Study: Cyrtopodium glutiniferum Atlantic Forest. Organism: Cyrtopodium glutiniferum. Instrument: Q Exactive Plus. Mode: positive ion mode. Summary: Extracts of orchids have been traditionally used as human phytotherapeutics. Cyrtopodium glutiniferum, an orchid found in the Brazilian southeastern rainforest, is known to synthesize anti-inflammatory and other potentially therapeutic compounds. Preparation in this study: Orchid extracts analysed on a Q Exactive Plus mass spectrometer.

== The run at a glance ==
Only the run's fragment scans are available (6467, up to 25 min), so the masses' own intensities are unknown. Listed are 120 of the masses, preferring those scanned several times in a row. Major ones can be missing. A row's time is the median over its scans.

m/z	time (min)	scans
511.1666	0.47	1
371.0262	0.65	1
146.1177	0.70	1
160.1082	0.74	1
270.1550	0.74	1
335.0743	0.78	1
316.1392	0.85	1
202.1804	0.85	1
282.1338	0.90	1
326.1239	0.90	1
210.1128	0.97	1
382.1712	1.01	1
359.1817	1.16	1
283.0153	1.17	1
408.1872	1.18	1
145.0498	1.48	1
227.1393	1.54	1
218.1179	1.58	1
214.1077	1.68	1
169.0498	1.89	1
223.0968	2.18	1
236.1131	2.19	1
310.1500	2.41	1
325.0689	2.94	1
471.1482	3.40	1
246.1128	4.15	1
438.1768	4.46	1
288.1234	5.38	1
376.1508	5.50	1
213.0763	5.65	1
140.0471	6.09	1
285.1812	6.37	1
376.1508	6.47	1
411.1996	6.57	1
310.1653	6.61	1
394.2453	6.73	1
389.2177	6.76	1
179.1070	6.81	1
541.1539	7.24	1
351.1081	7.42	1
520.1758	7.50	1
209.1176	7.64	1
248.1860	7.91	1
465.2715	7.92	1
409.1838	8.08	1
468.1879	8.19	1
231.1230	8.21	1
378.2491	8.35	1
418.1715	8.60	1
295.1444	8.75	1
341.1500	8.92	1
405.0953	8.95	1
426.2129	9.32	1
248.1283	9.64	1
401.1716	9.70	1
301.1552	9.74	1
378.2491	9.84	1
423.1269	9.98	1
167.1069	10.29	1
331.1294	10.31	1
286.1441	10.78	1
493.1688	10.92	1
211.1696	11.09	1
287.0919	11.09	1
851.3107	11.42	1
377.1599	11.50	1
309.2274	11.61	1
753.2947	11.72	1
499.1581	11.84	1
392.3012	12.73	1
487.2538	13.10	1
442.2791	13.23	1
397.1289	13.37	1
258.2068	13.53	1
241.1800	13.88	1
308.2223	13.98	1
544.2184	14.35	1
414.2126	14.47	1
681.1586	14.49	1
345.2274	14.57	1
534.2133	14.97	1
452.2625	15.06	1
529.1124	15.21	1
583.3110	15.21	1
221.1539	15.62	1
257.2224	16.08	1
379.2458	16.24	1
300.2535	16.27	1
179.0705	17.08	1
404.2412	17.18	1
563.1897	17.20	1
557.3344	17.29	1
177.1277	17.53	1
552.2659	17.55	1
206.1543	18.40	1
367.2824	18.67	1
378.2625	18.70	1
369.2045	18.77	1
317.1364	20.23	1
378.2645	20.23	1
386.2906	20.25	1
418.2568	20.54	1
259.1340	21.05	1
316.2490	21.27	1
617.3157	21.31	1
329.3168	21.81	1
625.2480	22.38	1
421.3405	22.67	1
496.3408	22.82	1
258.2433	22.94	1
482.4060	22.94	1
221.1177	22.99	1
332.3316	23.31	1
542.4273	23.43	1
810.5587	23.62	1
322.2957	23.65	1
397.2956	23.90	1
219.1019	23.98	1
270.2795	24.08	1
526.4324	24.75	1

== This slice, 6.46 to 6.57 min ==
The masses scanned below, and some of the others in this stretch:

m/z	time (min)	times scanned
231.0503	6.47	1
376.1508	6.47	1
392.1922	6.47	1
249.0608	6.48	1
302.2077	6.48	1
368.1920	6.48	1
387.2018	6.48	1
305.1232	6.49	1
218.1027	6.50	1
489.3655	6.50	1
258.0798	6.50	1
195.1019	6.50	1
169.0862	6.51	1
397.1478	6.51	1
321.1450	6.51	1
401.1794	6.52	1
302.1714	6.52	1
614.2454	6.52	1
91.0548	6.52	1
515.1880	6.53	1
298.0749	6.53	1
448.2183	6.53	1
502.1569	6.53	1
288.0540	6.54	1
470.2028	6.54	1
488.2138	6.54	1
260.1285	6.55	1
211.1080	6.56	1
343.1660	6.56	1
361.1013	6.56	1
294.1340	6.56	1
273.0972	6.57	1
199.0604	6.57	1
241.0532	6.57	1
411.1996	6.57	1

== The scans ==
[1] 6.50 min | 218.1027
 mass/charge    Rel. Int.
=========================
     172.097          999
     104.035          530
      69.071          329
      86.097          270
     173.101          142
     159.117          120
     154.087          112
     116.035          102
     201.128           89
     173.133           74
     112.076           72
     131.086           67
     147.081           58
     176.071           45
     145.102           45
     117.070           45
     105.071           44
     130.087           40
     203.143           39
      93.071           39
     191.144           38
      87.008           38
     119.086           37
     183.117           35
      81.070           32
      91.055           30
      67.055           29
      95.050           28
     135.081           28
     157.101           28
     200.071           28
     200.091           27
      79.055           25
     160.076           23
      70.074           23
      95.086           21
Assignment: Ion C9H16NO5+, likely [M+H]+ of C9H15NO5; structure open. (p = 1.00). Class: Carboxylic acids and derivatives.
Chance of each structure for C9H15NO5 [M+H]+:
- 0.17 2-[(2-carboxyacetyl)amino]-3-methylpentanoic acid, CCC(C)C(NC(=O)CC(=O)O)C(=O)O (in silico)
- 0.83 not listed
Annotated peaks:
- 172.097 C8H14NO3+
- 154.087 C8H12NO2+
- 116.035 C4H6NO3+
- 112.076 C6H10NO+
- 105.071 C8H9+
- 104.035 C3H6NO3+
- 86.097 C5H12N+
- 69.071 C5H9+

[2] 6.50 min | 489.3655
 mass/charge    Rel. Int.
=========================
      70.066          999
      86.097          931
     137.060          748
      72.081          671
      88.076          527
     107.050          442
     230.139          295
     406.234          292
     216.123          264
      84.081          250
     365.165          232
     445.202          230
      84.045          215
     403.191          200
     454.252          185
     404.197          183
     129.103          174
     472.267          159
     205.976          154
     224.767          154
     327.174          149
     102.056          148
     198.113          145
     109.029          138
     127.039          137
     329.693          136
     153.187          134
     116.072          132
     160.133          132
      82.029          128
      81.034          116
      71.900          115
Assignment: Ion formula probably C24H49N4O6+. (p = 0.51).
Annotated peaks:
- 230.139 C11H20NO4+
- 216.123 C10H18NO4+
- 198.113 C10H16NO3+
- 160.133 C8H18NO2+
- 137.060 C8H9O2+
- 129.103 C6H13N2O+
- 127.039 C4H5N3O2+•
- 116.072 C5H10NO2+
- 109.029 C6H5O2+
- 107.050 C7H7O+
- 102.056 C4H8NO2+
- 88.076 C4H10NO+
- 86.097 C5H12N+
- 84.081 C5H10N+
- 84.045 C4H6NO+
- 82.029 C4H4NO+
- 81.034 C5H5O+
- 72.081 C4H10N+
- 70.066 C4H8N+

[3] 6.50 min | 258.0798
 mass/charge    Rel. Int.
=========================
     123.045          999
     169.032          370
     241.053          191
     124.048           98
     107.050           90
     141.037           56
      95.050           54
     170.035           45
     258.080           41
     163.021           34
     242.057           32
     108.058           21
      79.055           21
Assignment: The ion is C11H16NO4S+. (p = 1.00).
Annotated peaks:
- 258.080 precursor
- 241.053 C11H13O4S+
- 169.032 C8H9O2S+
- 141.037 C7H9OS+
- 123.045 C7H7O2+
- 107.050 C7H7O+
- 95.050 C6H7O+

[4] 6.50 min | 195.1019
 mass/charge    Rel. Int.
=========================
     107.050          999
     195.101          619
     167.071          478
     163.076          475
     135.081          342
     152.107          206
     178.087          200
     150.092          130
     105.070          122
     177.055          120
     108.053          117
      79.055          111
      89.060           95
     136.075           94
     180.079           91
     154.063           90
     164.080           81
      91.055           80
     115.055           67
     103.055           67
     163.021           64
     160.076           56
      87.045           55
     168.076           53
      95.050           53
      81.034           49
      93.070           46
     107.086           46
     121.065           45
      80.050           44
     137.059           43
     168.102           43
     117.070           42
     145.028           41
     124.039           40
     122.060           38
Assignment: Ion C11H15O3+, likely [M+H]+ of C11H14O3; structure open. (p = 0.73).
Chance of each structure for C11H14O3 [M+H]+:
- 0.18 2,6-Dimethoxy-4-(1-propenyl)phenol, CC=Cc1cc(OC)c(O)c(OC)c1
- 0.82 not listed
Annotated peaks:
- 195.101 precursor
- 167.071 C9H11O3+
- 163.076 C10H11O2+
- 135.081 C9H11O+
- 121.065 C8H9O+
- 117.070 C9H9+
- 115.055 C9H7+
- 107.086 C8H11+
- 107.050 C7H7O+
- 105.070 C8H9+
- 103.055 C8H7+
- 95.050 C6H7O+
- 93.070 C7H9+
- 91.055 C7H7+
- 87.045 C4H7O2+
- 81.034 C5H5O+
- 79.055 C6H7+

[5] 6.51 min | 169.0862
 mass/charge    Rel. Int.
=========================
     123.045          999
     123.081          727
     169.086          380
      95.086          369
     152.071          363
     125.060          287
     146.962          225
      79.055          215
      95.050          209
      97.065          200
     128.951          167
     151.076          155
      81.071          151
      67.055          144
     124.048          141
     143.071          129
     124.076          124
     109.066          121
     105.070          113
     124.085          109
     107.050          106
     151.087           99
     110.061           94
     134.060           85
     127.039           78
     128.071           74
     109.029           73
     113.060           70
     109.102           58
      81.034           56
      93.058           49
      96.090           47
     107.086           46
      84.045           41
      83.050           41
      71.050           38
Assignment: The ion is C9H13O3+. (p = 0.99).
Annotated peaks:
- 169.086 precursor
- 151.076 C9H11O2+
- 143.071 C7H11O3+
- 127.039 C6H7O3+
- 125.060 C7H9O2+
- 123.081 C8H11O+
- 123.045 C7H7O2+
- 113.060 C6H9O2+
- 109.066 C7H9O+
- 109.029 C6H5O2+
- 107.086 C8H11+
- 107.050 C7H7O+
- 105.070 C8H9+
- 97.065 C6H9O+
- 95.086 C7H11+
- 95.050 C6H7O+
- 83.050 C5H7O+
- 81.071 C6H9+
- 81.034 C5H5O+
- 79.055 C6H7+
- 67.055 C5H7+

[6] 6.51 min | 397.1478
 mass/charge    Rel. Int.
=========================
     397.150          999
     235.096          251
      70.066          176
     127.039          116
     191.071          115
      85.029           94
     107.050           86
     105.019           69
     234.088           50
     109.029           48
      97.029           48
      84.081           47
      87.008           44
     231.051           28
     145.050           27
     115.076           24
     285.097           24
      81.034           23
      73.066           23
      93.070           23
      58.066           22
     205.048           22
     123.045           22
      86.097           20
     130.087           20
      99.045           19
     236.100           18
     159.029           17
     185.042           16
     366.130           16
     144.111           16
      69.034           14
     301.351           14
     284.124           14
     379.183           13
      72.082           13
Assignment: Neutral losses: C6H10O5 to 235.096. Fragments with one fitting formula: 145.050 C6H9O4+, 130.087 C6H12NO2+, 127.039 C6H7O3+, 123.045 C7H7O2+, 115.076 C6H11O2+, 109.029 C6H5O2+, 107.050 C7H7O+, 105.019 C3H5O4+, 99.045 C5H7O2+, 97.029 C5H5O2+, 93.070 C7H9+, 87.008 C3H3O3+, 86.097 C5H12N+, 84.081 C5H10N+, 81.034 C5H5O+, 73.066 C4H9O+, 72.082 C4H10N+, 70.066 C4H8N+, 69.034 C4H5O+. Formula: undetermined. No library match.

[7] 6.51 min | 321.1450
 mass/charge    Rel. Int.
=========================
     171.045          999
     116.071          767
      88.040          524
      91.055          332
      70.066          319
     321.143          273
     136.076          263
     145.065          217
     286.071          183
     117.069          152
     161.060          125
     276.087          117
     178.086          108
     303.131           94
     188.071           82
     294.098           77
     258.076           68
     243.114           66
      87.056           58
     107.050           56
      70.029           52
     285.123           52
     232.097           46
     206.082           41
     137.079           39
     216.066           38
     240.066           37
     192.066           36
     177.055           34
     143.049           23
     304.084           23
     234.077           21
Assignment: Ion C16H21N2O5+, likely [M+H]+ of C16H20N2O5; structure open. (p = 0.85).
Annotated peaks:
- 321.143 precursor
- 258.076 C14H12NO4+
- 243.114 C14H15N2O2+
- 232.097 C13H14NO3+
- 206.082 C11H12NO3+
- 188.071 C11H10NO2+
- 178.086 C10H12NO2+
- 171.045 C11H7O2+
- 161.060 C10H9O2+
- 145.065 C10H9O+
- 136.076 C8H10NO+
- 117.069 C9H9+
- 116.071 C5H10NO2+
- 107.050 C7H7O+
- 91.055 C7H7+
- 88.040 C3H6NO2+
- 87.056 C3H7N2O+
- 70.066 C4H8N+
- 70.029 C3H4NO+

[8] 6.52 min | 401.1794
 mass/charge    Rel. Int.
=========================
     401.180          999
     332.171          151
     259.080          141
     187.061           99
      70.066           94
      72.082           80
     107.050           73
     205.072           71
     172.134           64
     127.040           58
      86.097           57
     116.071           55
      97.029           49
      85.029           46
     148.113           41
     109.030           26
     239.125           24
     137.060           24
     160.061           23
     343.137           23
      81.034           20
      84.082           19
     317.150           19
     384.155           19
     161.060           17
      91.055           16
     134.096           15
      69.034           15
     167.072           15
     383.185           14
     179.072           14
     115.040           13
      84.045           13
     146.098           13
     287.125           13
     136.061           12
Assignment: Neutral losses: NH3 to 384.155. Fragments with one fitting formula: 172.134 C9H18NO2+, 160.061 C6H10NO4+, 148.113 C10H14N+, 146.098 C10H12N+, 127.040 C6H7O3+, 116.071 C5H10NO2+, 107.050 C7H7O+, 97.029 C5H5O2+, 91.055 C7H7+, 86.097 C5H12N+, 85.029 C4H5O2+, 84.082 C5H10N+, 69.034 C4H5O+. Formula: undetermined. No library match.

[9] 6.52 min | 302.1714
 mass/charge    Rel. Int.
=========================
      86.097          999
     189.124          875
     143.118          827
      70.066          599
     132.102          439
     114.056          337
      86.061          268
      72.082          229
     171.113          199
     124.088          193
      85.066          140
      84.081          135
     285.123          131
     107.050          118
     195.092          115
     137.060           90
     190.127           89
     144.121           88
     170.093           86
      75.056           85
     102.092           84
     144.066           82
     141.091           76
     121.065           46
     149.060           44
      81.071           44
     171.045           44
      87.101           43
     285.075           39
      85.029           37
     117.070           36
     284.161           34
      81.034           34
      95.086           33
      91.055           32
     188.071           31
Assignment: Ion C13H24N3O5+, likely [M+H]+ of C13H23N3O5; structure open. (p = 0.77).
Annotated peaks:
- 189.124 C8H17N2O3+
- 171.113 C8H15N2O2+
- 170.093 C7H12N3O2+
- 149.060 C9H9O2+
- 144.066 C6H10NO3+
- 143.118 C7H15N2O+
- 141.091 C8H13O2+
- 137.060 C8H9O2+
- 132.102 C6H14NO2+
- 124.088 C6H10N3+
- 121.065 C8H9O+
- 114.056 C5H8NO2+
- 107.050 C7H7O+
- 102.092 C5H12NO+
- 86.097 C5H12N+
- 86.061 C4H8NO+
- 85.066 C5H9O+
- 84.081 C5H10N+
- 81.071 C6H9+
- 75.056 C2H7N2O+
- 72.082 C4H10N+
- 70.066 C4H8N+

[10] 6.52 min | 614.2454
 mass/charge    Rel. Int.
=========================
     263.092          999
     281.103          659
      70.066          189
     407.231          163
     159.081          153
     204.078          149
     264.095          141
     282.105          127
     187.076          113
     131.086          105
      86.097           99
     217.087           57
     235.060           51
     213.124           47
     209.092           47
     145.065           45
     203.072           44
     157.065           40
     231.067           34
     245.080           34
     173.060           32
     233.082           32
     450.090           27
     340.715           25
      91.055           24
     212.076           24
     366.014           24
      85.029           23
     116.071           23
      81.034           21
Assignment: Ion C28H40NO14+, likely [M+NH4]+ of C28H36O14; structure open. (p = 0.95). Class: Lignan glycosides.
Annotated peaks:
- 281.103 C14H17O6+
- 263.092 C14H15O5+
- 217.087 C13H13O3+
- 203.072 C12H11O3+
- 187.076 C12H11O2+
- 159.081 C11H11O+
- 145.065 C10H9O+
- 131.086 C10H11+

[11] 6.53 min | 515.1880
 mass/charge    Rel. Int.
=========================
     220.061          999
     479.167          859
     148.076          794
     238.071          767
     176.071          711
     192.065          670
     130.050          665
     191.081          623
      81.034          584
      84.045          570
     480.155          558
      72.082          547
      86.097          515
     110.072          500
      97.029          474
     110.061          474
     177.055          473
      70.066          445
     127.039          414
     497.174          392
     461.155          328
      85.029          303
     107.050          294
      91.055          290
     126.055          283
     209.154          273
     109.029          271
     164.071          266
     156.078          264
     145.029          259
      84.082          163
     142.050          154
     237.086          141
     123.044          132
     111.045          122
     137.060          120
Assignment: Neutral losses: C12H20O10 to 191.081. Fragments with one fitting formula: 156.078 C6H10N3O2+, 142.050 C6H8NO3+, 137.060 C8H9O2+, 130.050 C5H8NO3+, 123.044 C7H7O2+, 111.045 C6H7O2+, 110.072 C5H8N3+, 110.061 C6H8NO+, 109.029 C6H5O2+, 107.050 C7H7O+, 97.029 C5H5O2+, 91.055 C7H7+, 86.097 C5H12N+, 85.029 C4H5O2+, 84.082 C5H10N+, 84.045 C4H6NO+, 70.066 C4H8N+. Formula: undetermined. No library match.

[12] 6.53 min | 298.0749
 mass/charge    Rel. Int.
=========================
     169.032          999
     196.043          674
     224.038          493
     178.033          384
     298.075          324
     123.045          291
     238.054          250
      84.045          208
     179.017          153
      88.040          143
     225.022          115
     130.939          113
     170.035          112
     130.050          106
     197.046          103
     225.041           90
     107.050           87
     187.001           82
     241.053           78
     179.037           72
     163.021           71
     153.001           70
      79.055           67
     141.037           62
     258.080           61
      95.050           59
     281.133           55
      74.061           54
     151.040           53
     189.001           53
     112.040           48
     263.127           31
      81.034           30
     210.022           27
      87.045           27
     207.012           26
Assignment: The ion is C13H16NO5S+. (p = 0.94).
Annotated peaks:
- 298.075 precursor
- 238.054 C11H12NO3S+
- 224.038 C10H10NO3S+
- 196.043 C9H10NO2S+
- 179.017 C9H7O2S+
- 178.033 C9H8NOS+
- 169.032 C8H9O2S+
- 163.021 C9H7OS+
- 153.001 C7H5O2S+
- 151.040 C8H7O3+
- 141.037 C7H9OS+
- 130.050 C5H8NO3+
- 123.045 C7H7O2+
- 112.040 C5H6NO2+
- 107.050 C7H7O+
- 95.050 C6H7O+
- 88.040 C3H6NO2+
- 84.045 C4H6NO+
- 79.055 C6H7+
- 74.061 C3H8NO+

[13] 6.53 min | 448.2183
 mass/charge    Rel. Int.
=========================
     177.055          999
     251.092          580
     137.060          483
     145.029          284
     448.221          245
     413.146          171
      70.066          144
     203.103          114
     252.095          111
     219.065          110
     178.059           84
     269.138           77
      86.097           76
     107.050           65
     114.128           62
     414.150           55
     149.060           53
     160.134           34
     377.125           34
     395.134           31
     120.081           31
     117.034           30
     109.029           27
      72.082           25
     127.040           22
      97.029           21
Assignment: Fragments with one fitting formula: 114.128 C7H16N+, 107.050 C7H7O+, 86.097 C5H12N+, 70.066 C4H8N+. Formula: undetermined. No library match.

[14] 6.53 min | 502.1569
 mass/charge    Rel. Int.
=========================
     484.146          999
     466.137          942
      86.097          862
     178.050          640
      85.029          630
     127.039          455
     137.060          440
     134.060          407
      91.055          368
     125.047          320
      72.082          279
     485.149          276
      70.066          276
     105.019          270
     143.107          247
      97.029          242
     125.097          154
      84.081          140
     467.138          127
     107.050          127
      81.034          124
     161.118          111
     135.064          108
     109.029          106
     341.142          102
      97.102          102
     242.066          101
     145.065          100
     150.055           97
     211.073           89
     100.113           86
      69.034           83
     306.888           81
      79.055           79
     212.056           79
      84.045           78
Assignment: Ion C21H28NO13+, likely [M+H]+ of C21H27NO13; structure open. (p = 0.83).
Annotated peaks:
- 466.137 C21H24NO11+
- 242.066 C10H12NO6+
- 212.056 C9H10NO5+
- 178.050 C9H8NO3+
- 161.118 C8H17O3+
- 150.055 C8H8NO2+
- 145.065 C10H9O+
- 143.107 C8H15O2+
- 137.060 C8H9O2+
- 134.060 C8H8NO+
- 127.039 C6H7O3+
- 125.097 C8H13O+
- 125.047 C6H7NO2+•
- 109.029 C6H5O2+
- 107.050 C7H7O+
- 105.019 C3H5O4+
- 100.113 C6H14N+
- 97.102 C7H13+
- 97.029 C5H5O2+
- 91.055 C7H7+
- 86.097 C5H12N+
- 85.029 C4H5O2+
- 84.081 C5H10N+
- 84.045 C4H6NO+
- 81.034 C5H5O+
- 79.055 C6H7+
- 72.082 C4H10N+
- 70.066 C4H8N+
- 69.034 C4H5O+

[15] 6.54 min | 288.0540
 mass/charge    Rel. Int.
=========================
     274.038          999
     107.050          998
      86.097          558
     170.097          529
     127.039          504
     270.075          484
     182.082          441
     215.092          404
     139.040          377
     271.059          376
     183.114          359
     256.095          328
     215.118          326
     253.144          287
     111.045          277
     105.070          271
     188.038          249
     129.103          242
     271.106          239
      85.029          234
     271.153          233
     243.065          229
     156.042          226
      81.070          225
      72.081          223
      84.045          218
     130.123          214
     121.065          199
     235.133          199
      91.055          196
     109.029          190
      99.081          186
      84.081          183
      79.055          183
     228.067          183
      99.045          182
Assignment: Fragments with one fitting formula: 139.040 C7H7O3+, 127.039 C6H7O3+, 121.065 C8H9O+, 111.045 C6H7O2+, 109.029 C6H5O2+, 107.050 C7H7O+, 105.070 C8H9+, 99.081 C6H11O+, 99.045 C5H7O2+, 91.055 C7H7+, 86.097 C5H12N+, 85.029 C4H5O2+, 84.081 C5H10N+, 84.045 C4H6NO+, 81.070 C6H9+, 79.055 C6H7+, 72.081 C4H10N+. Formula: undetermined. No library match.

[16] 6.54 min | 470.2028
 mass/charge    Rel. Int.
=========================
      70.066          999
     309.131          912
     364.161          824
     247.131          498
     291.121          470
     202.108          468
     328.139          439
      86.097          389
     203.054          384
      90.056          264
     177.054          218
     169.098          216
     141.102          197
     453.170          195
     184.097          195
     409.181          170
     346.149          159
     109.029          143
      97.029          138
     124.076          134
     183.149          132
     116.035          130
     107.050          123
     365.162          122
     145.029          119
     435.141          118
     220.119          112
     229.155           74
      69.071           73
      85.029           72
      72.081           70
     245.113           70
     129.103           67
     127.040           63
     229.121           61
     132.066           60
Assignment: The ion is C22H32NO10+. This ion alone may not settle the call.

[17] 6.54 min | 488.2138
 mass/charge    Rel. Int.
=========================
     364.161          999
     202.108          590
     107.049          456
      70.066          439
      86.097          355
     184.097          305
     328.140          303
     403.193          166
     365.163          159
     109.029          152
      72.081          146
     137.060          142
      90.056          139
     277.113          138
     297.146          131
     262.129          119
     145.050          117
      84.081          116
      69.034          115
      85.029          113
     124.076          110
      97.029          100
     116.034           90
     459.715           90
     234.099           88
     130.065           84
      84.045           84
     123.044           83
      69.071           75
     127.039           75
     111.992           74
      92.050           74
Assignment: Ion C22H34NO11+, likely [M+H]+ of C22H33NO11; structure open. (p = 0.88).
Annotated peaks:
- 364.161 C15H26NO9+
- 328.140 C15H22NO7+
- 234.099 C9H16NO6+
- 202.108 C9H16NO4+
- 184.097 C9H14NO3+
- 145.050 C6H9O4+
- 137.060 C8H9O2+
- 130.065 C9H8N+
- 127.039 C6H7O3+
- 124.076 C7H10NO+
- 123.044 C7H7O2+
- 116.034 C4H6NO3+
- 109.029 C6H5O2+
- 107.049 C7H7O+
- 97.029 C5H5O2+
- 92.050 C6H6N+
- 90.056 C3H8NO2+
- 86.097 C5H12N+
- 85.029 C4H5O2+
- 84.081 C5H10N+
- 84.045 C4H6NO+
- 72.081 C4H10N+
- 70.066 C4H8N+
- 69.071 C5H9+
- 69.034 C4H5O+

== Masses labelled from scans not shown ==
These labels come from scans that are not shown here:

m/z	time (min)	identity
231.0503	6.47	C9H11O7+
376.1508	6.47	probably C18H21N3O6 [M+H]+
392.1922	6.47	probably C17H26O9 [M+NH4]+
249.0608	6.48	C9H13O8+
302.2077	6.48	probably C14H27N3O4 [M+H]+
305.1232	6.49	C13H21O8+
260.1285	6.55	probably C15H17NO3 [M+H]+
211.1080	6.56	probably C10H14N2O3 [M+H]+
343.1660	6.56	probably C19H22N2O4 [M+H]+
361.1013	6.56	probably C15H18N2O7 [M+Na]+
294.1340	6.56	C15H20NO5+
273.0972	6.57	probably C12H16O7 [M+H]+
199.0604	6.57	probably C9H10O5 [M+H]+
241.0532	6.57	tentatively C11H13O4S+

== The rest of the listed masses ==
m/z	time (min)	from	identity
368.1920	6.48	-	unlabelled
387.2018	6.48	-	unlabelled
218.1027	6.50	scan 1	probably C9H15NO5 [M+H]+
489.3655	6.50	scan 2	tentatively C24H49N4O6+
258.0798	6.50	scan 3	C11H16NO4S+
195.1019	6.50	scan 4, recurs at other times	probably C11H14O3 [M+H]+ (perhaps background, or a peak's tail)
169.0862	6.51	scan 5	C9H13O3+
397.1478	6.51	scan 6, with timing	probably [M+Na]+ of the molecule that gives 392.1922 (C17H26O9)
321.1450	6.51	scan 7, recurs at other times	probably C16H20N2O5 [M+H]+ (perhaps background, or a peak's tail)
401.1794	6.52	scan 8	unlabelled
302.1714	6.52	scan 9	probably C13H23N3O5 [M+H]+
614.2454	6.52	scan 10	probably C28H36O14 [M+NH4]+
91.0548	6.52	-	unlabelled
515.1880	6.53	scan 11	unlabelled
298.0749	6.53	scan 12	C13H16NO5S+
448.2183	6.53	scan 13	unlabelled
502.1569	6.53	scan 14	probably C21H27NO13 [M+H]+
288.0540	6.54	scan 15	unlabelled
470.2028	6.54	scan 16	probably C22H32NO10+
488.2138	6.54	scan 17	probably C22H33NO11 [M+H]+
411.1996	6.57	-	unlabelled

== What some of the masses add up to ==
- At 6.47 min, 2 masses probably come from one molecule, C17H26O9: 392.1922 [M+NH4]+ and 397.1478 [M+Na]+.